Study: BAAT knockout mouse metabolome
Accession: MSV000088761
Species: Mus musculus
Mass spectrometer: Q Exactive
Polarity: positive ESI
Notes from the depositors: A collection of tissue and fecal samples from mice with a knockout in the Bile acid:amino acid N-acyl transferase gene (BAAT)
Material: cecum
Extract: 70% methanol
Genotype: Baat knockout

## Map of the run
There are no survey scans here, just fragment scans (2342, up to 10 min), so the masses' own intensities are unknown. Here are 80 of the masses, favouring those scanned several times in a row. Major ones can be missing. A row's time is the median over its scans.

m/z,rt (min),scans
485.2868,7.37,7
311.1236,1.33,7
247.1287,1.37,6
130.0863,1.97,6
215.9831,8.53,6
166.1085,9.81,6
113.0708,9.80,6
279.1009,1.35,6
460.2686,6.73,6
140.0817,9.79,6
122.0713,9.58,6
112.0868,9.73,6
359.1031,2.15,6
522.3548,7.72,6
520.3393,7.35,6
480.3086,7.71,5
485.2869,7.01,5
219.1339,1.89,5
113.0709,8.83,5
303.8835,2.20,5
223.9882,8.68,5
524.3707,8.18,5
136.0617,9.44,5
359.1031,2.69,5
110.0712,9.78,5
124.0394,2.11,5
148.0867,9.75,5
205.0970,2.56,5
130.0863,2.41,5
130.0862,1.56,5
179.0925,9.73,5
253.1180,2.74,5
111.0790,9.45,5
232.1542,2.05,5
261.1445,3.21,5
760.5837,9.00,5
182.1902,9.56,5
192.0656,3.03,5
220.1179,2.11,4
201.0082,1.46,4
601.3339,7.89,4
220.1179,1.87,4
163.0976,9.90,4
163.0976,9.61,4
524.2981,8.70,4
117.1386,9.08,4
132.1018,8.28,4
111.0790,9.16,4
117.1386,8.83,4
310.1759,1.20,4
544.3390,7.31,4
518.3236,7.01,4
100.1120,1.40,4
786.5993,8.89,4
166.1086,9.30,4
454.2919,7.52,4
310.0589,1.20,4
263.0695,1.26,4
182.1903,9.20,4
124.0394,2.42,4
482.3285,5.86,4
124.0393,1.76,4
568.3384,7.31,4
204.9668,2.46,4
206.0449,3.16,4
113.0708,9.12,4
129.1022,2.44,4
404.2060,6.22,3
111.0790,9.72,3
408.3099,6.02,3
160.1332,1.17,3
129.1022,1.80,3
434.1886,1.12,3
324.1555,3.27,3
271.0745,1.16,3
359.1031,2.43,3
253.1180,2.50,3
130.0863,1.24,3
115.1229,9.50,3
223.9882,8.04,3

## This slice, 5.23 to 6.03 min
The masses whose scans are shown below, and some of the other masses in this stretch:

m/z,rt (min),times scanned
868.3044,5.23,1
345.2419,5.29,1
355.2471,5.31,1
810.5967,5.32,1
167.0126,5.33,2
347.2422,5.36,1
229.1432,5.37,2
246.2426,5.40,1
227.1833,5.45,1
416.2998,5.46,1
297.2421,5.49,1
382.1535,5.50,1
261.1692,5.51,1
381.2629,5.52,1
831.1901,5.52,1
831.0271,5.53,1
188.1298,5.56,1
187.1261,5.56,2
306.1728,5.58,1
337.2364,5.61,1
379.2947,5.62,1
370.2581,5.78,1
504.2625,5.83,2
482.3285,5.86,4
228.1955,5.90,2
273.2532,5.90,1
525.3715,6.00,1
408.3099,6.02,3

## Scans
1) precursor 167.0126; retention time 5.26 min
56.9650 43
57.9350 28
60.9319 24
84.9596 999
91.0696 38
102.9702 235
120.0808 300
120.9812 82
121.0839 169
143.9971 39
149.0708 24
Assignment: Probably not a sample metabolite as such: calcium adduct ion, CaC5H7N2O2+.

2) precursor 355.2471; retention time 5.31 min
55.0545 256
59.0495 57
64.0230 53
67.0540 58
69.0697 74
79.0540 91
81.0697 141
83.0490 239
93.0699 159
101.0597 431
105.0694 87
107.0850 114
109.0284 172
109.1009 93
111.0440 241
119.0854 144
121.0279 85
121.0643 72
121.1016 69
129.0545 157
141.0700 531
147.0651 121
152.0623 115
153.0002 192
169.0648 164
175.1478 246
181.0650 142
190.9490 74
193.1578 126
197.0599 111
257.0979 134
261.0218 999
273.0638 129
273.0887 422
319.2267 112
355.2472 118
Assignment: Precursor loses 2 H2O to 319.2267. Ion formula probably C20H35O5+.

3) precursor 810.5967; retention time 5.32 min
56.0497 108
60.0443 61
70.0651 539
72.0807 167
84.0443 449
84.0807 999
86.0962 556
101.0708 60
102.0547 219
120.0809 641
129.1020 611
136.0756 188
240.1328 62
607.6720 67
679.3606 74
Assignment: Probably PC 36:1, C44H86NO8P, as [M+Na]+. Another ion of the same compound would help confirm this.

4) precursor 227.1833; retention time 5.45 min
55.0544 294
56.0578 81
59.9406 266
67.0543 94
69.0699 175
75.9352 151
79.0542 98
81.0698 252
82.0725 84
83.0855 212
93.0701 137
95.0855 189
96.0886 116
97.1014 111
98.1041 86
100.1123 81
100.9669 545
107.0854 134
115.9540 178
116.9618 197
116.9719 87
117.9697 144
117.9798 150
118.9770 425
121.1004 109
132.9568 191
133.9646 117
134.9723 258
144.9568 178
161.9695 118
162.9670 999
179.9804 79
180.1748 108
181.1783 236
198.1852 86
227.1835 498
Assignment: Precursor loses CH2O2 to 181.1783. Ion formula C13H24NO2+; adduct and structure open. What was isolated is the M+1 isotope of that ion.

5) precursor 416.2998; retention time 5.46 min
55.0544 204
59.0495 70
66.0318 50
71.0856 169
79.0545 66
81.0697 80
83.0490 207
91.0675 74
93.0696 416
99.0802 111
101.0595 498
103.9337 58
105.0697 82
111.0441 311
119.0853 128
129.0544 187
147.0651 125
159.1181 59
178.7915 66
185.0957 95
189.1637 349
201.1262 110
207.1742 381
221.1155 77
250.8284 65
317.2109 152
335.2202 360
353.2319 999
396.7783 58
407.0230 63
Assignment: C22H42NO6+; most likely C22H38O6 as [M+NH4]+. No structure assigned.
Ranked candidates for C22H38O6 [M+NH4]+:
  CCCCCC(=O)CCC1C(O)CC(O)C1CC(=O)CCCCC(=O)OCC (in silico), p=6%
  CCCCCC(=O)CCC1C(OCC)CC(O)C1CC(=O)CCCCC(=O)O (in silico), p=4%
  none of these, p=90%

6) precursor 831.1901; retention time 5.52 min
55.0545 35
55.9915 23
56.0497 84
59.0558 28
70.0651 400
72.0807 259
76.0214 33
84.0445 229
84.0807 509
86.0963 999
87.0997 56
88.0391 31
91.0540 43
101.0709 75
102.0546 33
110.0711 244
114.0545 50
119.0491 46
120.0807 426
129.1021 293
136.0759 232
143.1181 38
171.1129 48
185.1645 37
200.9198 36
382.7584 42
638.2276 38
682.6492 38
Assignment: By mass alone: 129.1021 C6H13N2O+, 120.0807 C8H10N+, 86.0963 C5H12N+, 84.0807 C5H10N+, 70.0651 C4H8N+. No formula scored well. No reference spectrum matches.

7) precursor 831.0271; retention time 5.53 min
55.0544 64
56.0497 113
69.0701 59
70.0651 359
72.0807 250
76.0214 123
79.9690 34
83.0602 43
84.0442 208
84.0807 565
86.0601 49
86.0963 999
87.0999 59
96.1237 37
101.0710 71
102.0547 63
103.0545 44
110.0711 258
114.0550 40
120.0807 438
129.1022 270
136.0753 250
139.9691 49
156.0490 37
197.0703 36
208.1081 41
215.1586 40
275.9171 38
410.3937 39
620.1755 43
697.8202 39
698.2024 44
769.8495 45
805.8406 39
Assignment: By mass alone: 129.1022 C6H13N2O+, 120.0807 C8H10N+, 86.0963 C5H12N+, 84.0807 C5H10N+, 70.0651 C4H8N+. No formula scored well. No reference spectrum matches.

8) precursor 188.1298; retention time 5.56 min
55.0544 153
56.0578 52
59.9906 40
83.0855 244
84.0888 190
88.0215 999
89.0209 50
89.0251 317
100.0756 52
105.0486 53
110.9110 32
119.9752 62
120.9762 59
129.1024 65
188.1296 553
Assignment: Tentatively 3-cyclohexyl-1,1-dimethylthiourea, CN(C)C(=S)NC1CCCCC1 (C9H18N2S, [M+H]+). What was isolated is the M+1 isotope of that ion.

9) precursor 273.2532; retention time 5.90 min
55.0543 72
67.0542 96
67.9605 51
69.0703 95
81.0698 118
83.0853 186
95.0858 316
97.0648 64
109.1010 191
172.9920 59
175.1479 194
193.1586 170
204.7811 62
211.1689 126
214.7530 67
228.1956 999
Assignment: Precursor loses C2H7N to 228.1956. By mass alone: 109.1010 C8H13+, 83.0853 C6H11+, 69.0703 C5H9+, 67.0542 C5H7+, 55.0543 C4H7+. Tentative formulas, best first: C15H33N2O2+ 0.42. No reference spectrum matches.

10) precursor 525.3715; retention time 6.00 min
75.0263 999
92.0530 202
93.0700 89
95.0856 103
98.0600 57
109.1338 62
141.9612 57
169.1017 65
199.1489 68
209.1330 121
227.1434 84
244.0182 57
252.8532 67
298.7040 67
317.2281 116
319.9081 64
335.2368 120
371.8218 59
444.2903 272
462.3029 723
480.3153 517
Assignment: Ion formula probably C29H53N2O4S+.

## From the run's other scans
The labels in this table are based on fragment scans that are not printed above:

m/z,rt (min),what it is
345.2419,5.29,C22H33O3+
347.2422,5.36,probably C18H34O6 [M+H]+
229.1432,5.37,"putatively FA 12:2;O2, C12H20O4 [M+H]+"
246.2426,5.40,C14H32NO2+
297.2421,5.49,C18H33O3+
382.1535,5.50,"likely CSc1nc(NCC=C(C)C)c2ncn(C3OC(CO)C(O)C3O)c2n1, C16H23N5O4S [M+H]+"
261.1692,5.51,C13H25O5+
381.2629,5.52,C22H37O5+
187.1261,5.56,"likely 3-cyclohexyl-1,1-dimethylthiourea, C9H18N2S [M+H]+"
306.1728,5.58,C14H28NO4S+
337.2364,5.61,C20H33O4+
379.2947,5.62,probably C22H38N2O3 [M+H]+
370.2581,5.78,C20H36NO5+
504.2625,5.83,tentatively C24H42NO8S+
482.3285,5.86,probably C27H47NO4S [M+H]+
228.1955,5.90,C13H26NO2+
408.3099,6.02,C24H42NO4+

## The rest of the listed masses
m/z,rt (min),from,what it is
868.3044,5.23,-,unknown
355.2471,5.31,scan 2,tentatively C20H35O5+
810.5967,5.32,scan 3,"likely PC 36:1, C44H86NO8P [M+Na]+"
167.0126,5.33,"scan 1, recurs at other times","probably a calcium adduct ion (perhaps background, or a peak's tail)"
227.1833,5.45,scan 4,perhaps an isotope peak of C13H24NO2+
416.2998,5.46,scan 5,probably C22H38O6 [M+NH4]+
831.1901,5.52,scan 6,unknown
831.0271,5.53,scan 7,unknown
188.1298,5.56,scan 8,perhaps an isotope peak of C9H19N2S+
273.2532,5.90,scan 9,unknown
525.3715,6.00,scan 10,tentatively C29H53N2O4S+